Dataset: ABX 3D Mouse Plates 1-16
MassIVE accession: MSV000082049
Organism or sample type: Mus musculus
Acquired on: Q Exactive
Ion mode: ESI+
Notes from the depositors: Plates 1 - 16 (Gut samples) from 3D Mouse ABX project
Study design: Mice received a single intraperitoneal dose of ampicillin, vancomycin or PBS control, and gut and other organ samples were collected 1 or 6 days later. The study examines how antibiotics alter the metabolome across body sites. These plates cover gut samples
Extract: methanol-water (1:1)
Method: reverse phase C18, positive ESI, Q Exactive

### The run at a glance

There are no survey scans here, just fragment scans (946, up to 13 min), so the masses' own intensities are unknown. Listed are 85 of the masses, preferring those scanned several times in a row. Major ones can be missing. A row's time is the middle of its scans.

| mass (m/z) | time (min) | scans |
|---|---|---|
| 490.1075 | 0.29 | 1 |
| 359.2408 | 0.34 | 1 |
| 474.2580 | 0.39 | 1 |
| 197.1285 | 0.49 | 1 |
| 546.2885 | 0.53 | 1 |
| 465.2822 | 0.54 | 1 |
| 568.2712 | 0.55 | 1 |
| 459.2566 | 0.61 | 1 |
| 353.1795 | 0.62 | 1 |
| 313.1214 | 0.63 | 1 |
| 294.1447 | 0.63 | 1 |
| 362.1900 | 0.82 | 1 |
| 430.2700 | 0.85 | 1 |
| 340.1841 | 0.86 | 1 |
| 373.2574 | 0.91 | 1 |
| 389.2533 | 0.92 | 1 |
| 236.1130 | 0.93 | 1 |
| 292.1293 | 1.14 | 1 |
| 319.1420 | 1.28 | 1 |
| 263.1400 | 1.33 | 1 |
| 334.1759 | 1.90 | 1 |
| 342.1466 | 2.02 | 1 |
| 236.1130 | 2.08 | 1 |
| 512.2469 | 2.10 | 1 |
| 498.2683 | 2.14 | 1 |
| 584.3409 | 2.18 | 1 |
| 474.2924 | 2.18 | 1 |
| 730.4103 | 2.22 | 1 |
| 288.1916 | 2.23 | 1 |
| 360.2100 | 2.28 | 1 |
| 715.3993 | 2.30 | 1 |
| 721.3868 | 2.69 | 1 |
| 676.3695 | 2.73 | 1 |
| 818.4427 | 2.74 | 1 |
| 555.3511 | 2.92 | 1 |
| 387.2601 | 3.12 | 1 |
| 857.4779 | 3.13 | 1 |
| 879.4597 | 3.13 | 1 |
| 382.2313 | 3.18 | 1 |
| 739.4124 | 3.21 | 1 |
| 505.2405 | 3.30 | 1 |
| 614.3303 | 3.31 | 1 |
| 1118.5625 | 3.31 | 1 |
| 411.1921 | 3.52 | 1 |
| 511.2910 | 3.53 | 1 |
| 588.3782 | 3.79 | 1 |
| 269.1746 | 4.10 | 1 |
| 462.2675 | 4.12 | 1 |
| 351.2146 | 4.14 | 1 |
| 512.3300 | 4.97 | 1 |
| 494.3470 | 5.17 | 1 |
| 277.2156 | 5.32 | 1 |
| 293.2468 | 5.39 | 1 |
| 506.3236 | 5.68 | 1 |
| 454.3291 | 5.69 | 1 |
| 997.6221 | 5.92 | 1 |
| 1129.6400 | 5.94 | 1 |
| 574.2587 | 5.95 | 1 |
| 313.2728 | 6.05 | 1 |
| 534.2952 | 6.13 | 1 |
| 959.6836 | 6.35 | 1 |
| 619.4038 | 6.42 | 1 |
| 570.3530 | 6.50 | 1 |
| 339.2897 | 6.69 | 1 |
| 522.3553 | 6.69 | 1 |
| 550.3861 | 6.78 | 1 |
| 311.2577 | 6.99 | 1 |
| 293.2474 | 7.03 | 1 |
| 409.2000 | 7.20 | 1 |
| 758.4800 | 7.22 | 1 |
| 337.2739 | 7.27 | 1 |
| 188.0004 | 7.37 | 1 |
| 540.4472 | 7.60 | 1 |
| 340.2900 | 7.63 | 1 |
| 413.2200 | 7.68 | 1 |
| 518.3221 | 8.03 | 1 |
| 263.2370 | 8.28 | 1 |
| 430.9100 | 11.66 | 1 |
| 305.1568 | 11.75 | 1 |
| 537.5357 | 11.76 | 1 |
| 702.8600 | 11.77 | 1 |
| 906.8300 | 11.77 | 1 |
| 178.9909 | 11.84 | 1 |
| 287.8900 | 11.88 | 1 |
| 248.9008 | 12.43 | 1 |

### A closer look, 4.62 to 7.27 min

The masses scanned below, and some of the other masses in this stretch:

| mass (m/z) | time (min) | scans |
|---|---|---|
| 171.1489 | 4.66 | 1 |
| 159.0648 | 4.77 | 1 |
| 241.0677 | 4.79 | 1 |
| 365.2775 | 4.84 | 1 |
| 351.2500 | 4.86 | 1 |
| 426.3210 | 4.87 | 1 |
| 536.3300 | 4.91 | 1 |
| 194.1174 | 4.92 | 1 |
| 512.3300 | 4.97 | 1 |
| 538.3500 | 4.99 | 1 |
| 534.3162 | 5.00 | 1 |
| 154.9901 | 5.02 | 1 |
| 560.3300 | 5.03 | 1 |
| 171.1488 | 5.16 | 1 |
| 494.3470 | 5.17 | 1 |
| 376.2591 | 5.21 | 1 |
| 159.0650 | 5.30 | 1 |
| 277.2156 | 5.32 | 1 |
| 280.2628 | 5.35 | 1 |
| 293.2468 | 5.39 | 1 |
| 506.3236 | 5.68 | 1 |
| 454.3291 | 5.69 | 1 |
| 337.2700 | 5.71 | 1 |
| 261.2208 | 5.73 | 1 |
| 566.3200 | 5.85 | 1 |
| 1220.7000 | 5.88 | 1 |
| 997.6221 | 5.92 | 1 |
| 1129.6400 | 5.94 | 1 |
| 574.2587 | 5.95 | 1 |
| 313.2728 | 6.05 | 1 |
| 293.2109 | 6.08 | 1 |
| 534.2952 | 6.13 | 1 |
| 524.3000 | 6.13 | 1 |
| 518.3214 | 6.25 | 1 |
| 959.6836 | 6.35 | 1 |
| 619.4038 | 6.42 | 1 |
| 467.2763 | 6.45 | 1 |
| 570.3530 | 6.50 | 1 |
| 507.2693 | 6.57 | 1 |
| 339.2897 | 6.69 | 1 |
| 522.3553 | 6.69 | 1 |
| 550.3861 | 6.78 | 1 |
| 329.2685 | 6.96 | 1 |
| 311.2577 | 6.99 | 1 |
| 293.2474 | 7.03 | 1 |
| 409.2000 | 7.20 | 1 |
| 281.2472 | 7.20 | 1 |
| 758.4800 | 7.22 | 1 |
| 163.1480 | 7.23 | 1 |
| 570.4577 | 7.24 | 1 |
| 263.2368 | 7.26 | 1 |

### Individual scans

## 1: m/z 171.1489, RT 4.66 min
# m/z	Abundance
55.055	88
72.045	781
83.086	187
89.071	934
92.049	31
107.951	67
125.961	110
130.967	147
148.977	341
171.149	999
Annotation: Tentatively 3-Cyclohexyl-1,1-dimethylurea, CN(C)C(=O)NC1CCCCC1 or a related isomer (C9H18N2O, [M+H]+).
Structure candidates for C9H18N2O [M+H]+, most likely first: 3-Cyclohexyl-1,1-dimethylurea, CN(C)C(=O)NC1CCCCC1 0.35 | other 0.65
Peak assignments: 55.055 C4H7+ (loss of C5H12N2O) | 72.045 C3H6NO+ (loss of C6H13N) | 83.086 C6H11+ (loss of C3H8N2O) | 89.071 C3H9N2O+ (loss of C6H10) | 171.149 C9H19N2O+ precursor

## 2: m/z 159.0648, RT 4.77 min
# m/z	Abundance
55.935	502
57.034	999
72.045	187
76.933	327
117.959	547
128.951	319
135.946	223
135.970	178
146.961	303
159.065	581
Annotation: Tentative composition C7H11O4+. May be an in-source fragment.

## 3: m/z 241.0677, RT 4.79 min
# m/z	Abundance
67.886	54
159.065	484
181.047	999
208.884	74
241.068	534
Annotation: Likely triacetin, CC(=O)OCC(COC(C)=O)OC(C)=O (C9H14O6, [M+Na]+).
Structure candidates for C9H14O6 [M+Na]+, most likely first: triacetin, CC(=O)OCC(COC(C)=O)OC(C)=O 0.89 | other 0.11
Peak assignments: 159.065 C7H11O4+ (loss of C2H3NaO2) | 181.047 C7H10NaO4+ (loss of C2H4O2) | 241.068 C9H14NaO6+ precursor

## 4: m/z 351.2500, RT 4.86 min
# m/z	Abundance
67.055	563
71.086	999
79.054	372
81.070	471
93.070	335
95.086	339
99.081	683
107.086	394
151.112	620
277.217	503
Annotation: Tentative composition C21H35O4+.
Peak assignments: 67.055 C5H7+ | 71.086 C5H11+ | 79.054 C6H7+ | 81.070 C6H9+ | 93.070 C7H9+ | 95.086 C7H11+ | 99.081 C6H11O+ | 107.086 C8H11+ | 151.112 C10H15O+ | 277.217 C18H29O2+ (loss of C3H6O2)

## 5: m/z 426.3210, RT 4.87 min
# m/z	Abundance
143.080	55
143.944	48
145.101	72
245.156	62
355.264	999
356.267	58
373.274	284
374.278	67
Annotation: Tentatively cholic acid, CC(CCC(=O)O)C1CCC2C3C(O)CC4CC(O)CCC4(C)C3CC(O)C12C (C24H40O5, [M+NH4]+).
Structure candidates for C24H40O5 [M+NH4]+, most likely first: cholic acid, CC(CCC(=O)O)C1CCC2C3C(O)CC4CC(O)CCC4(C)C3CC(O)C12C 0.62 | avicholic acid, CC(CCC(=O)O)C1C(O)CC2C3C(O)CC4CC(O)CCC4(C)C3CCC21C 0.04 | other 0.34
Peak assignments: 145.101 C11H13+ | 355.264 C24H35O2+ | 373.274 C24H37O3+ (loss of 2 H2O + NH3)

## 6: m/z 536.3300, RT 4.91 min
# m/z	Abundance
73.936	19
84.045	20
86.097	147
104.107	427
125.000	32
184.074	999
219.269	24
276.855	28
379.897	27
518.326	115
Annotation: Small ions: 104.107 C5H14NO+, 86.097 C5H12N+. Formula: undetermined. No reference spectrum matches.

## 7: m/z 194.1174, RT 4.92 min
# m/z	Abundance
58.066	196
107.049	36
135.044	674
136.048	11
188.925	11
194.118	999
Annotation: Tentatively (4-carboxyphenyl)methyl-trimethylazanium, C[N+](C)(C)Cc1ccc(C(=O)O)cc1 (C11H16NO2, [M]+).
Structure candidates for C11H16NO2 [M]+, most likely first: (4-carboxyphenyl)methyl-trimethylazanium, C[N+](C)(C)Cc1ccc(C(=O)O)cc1 0.58 | (3-carboxyphenyl)methyl-trimethylazanium, C[N+](C)(C)Cc1cccc(C(=O)O)c1 0.06 | other 0.36
Peak assignments: 58.066 C3H8N+ (loss of C8H8O2) | 107.049 C7H7O+ (loss of C4H9NO) | 135.044 C8H7O2+ (loss of C3H9N) | 194.118 C11H16NO2+ precursor

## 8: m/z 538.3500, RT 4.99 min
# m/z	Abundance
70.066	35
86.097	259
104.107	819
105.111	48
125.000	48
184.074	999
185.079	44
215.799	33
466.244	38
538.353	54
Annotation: Lipid LPC 18:1;O (C26H52NO8P, [M+H]+); chains and positions are not fixed.
Peak assignments: 86.097 C5H12N+ | 104.107 C5H14NO+ | 125.000 C2H6O4P+ | 184.074 C5H15NO4P+ | 538.353 C26H53NO8P+ precursor

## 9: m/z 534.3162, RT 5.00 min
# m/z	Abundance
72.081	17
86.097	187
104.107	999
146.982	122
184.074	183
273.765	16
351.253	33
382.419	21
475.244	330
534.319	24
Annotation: Tentatively the lipid LPC 16:0;O (C24H50NO8P, [M+Na]+).
Peak assignments: 86.097 C5H12N+ | 104.107 C5H14NO+ | 146.982 C2H5NaO4P+ | 475.244 C21H41NaO8P+ (loss of C3H9N) | 534.319 C24H50NNaO8P+ precursor

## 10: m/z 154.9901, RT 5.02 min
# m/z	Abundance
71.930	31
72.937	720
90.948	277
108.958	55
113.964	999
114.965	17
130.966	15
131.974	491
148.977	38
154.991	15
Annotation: Reads as inorganic or metal-containing ion.

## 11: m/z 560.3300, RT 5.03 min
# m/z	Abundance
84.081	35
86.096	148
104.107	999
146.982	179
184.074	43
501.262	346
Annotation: Comes out with scan 8, and the two masses fit one molecule, C26H52NO8P, as [M+H]+ there and [M+Na]+ here. Likely the lipid LPC 18:1;O (C26H52NO8P, [M+Na]+).
Peak assignments: 86.096 C5H12N+ | 104.107 C5H14NO+ | 146.982 C2H5NaO4P+ | 501.262 C23H43NaO8P+ (loss of C3H9N)

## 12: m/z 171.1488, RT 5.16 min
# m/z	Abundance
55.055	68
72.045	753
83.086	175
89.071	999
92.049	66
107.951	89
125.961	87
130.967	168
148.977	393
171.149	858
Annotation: Tentatively 3-Cyclohexyl-1,1-dimethylurea, CN(C)C(=O)NC1CCCCC1 (C9H18N2O, [M+H]+).
Structure candidates for C9H18N2O [M+H]+, most likely first: 3-Cyclohexyl-1,1-dimethylurea, CN(C)C(=O)NC1CCCCC1 0.57 | other 0.43
Peak assignments: 55.055 C4H7+ (loss of C5H12N2O) | 72.045 C3H6NO+ (loss of C6H13N) | 83.086 C6H11+ (loss of C3H8N2O) | 89.071 C3H9N2O+ (loss of C6H10) | 92.049 C6H6N+ | 171.149 C9H19N2O+ precursor

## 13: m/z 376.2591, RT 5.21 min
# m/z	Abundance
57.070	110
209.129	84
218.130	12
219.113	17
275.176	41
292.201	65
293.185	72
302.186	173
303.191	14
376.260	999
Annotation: Likely CC(C)(C)C(=O)Nc1cc(NC(=O)C(C)(C)C)cc(NC(=O)C(C)(C)C)c1 (C21H33N3O3, [M+H]+).
Structure candidates for C21H33N3O3 [M+H]+, most likely first: CC(C)(C)C(=O)Nc1cc(NC(=O)C(C)(C)C)cc(NC(=O)C(C)(C)C)c1 0.75 | other 0.25
Peak assignments: 57.070 C4H9+ from *C(C)(C)C | 209.129 C11H17N2O2+ (loss of C10H17NO) | 219.113 C12H15N2O2+ (loss of C9H19NO) | 275.176 C16H23N2O2+ from *c1cc(NC(=O)C(C)(C)C)cc(NC(=O)C(C)(C)C)c1 | 292.201 C16H26N3O2+ from *Nc1cc(NC(=O)C(C)(C)C)cc(NC(=O)C(C)(C)C)c1 | 293.185 C16H25N2O3+ (loss of C5H9N) | 302.186 C17H24N3O2+ (loss of C4H10O) | 376.260 C21H34N3O3+ precursor

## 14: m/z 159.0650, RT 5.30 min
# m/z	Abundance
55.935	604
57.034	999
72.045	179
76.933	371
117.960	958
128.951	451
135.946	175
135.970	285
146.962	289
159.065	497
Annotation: Ion C7H11O4+, likely [M+H]+ of C7H10O4; structure open.

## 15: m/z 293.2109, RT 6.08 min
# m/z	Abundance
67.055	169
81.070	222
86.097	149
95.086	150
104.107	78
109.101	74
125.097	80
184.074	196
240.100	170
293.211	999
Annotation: Small ions: 125.097 C8H13O+, 109.101 C8H13+, 104.107 C5H14NO+, 95.086 C7H11+, 86.097 C5H12N+, 81.070 C6H9+, 67.055 C5H7+. Formula: undetermined. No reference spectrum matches.

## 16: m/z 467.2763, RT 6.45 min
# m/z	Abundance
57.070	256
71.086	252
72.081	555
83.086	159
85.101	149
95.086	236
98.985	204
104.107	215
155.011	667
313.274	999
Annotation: Tentative composition C22H44O8P+. A better scan would help confirm this.
Peak assignments: 57.070 C4H9+ | 71.086 C5H11+ | 83.086 C6H11+ | 85.101 C6H13+ | 95.086 C7H11+ | 98.985 H4O4P+ | 155.011 C3H8O5P+ | 313.274 C19H37O3+ (loss of C3H7O5P)

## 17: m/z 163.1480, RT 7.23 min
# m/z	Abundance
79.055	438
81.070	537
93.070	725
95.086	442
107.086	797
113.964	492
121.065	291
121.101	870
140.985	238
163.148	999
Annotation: The ion is C12H19+.
Peak assignments: 79.055 C6H7+ (loss of C6H12) | 81.070 C6H9+ (loss of C6H10) | 93.070 C7H9+ (loss of C5H10) | 95.086 C7H11+ (loss of C5H8) | 107.086 C8H11+ (loss of C4H8) | 121.101 C9H13+ (loss of C3H6) | 163.148 C12H19+ precursor

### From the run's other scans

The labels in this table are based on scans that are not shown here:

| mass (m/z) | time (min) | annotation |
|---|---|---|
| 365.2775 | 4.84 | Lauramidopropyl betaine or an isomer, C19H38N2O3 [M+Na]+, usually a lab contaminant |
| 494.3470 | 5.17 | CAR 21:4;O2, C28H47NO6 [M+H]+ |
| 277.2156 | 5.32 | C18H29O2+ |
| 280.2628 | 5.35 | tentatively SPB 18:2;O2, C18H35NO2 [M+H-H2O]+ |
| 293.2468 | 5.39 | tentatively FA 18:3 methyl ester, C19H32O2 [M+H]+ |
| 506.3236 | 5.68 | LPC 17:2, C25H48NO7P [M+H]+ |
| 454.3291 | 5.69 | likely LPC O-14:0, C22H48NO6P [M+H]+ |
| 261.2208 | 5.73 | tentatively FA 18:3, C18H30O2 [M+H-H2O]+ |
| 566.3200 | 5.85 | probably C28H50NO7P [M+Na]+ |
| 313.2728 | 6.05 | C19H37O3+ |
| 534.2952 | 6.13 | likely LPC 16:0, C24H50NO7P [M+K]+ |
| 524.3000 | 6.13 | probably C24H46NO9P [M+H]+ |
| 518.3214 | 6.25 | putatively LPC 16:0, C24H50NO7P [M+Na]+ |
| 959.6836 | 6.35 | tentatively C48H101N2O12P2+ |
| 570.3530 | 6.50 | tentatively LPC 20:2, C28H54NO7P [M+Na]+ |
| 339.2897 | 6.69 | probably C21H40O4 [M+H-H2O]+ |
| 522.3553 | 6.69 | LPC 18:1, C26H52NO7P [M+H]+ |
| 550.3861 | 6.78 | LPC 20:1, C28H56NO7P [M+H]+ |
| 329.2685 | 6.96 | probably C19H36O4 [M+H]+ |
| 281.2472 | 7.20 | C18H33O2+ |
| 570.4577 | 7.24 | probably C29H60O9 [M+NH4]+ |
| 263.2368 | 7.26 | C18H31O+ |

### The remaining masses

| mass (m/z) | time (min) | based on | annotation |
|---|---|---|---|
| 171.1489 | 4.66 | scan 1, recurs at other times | tentatively 3-Cyclohexyl-1,1-dimethylurea or an isomer, C9H18N2O [M+H]+ (perhaps background, or a peak's tail) |
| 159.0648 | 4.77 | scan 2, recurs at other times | tentatively C7H11O4+ (perhaps background, or a peak's tail) |
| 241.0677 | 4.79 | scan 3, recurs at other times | likely triacetin, C9H14O6 [M+Na]+ (perhaps background, or a peak's tail) |
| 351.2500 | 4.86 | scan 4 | tentatively C21H35O4+ |
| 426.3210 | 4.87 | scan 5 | tentatively cholic acid, C24H40O5 [M+NH4]+ |
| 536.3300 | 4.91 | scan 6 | unknown |
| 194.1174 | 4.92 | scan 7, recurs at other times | tentatively (4-carboxyphenyl)methyl-trimethylazanium, C11H16NO2 [M]+, usually a lab contaminant (perhaps background, or a peak's tail) |
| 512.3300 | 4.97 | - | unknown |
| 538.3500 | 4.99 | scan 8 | LPC 18:1;O, C26H52NO8P [M+H]+ |
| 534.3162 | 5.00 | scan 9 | tentatively LPC 16:0;O, C24H50NO8P [M+Na]+ |
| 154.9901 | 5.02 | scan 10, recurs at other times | probably an inorganic or metal-containing ion (perhaps background, or a peak's tail) |
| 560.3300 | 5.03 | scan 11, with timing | probably [M+Na]+ of the molecule that gives 538.3500 (LPC 18:1;O) |
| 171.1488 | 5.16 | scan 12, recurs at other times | tentatively 3-Cyclohexyl-1,1-dimethylurea, C9H18N2O [M+H]+ (perhaps background, or a peak's tail) |
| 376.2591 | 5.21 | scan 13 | likely CC(C)(C)C(=O)Nc1cc(NC(=O)C(C)(C)C)cc(NC(=O)C(C)(C)C)c1, C21H33N3O3 [M+H]+, usually a lab contaminant |
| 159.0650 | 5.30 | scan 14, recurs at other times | probably C7H10O4 [M+H]+ (perhaps background, or a peak's tail) |
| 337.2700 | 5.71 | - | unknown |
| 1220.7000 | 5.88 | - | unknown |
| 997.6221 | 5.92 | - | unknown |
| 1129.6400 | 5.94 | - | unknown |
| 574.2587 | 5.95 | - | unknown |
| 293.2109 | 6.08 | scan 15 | unknown |
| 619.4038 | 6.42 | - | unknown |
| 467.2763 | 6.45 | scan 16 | tentatively C22H44O8P+ |
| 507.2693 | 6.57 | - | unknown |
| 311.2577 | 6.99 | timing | probably [M+H-H2O]+ of the molecule that gives 329.2685 (C19H36O4) |
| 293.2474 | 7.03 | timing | probably [M+H-2H2O]+ of the molecule that gives 329.2685 (C19H36O4) |
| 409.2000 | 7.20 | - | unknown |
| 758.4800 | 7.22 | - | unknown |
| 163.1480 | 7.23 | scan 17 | C12H19+ |

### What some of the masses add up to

- At 4.99 min, 2 masses probably come from one molecule, LPC 18:1;O (C26H52NO8P): 538.3500 [M+H]+ and 560.3300 [M+Na]+.
- At 6.96 min, 3 masses probably come from one molecule, C19H36O4: 329.2685 [M+H]+, 311.2577 [M+H-H2O]+ and 293.2474 [M+H-2H2O]+.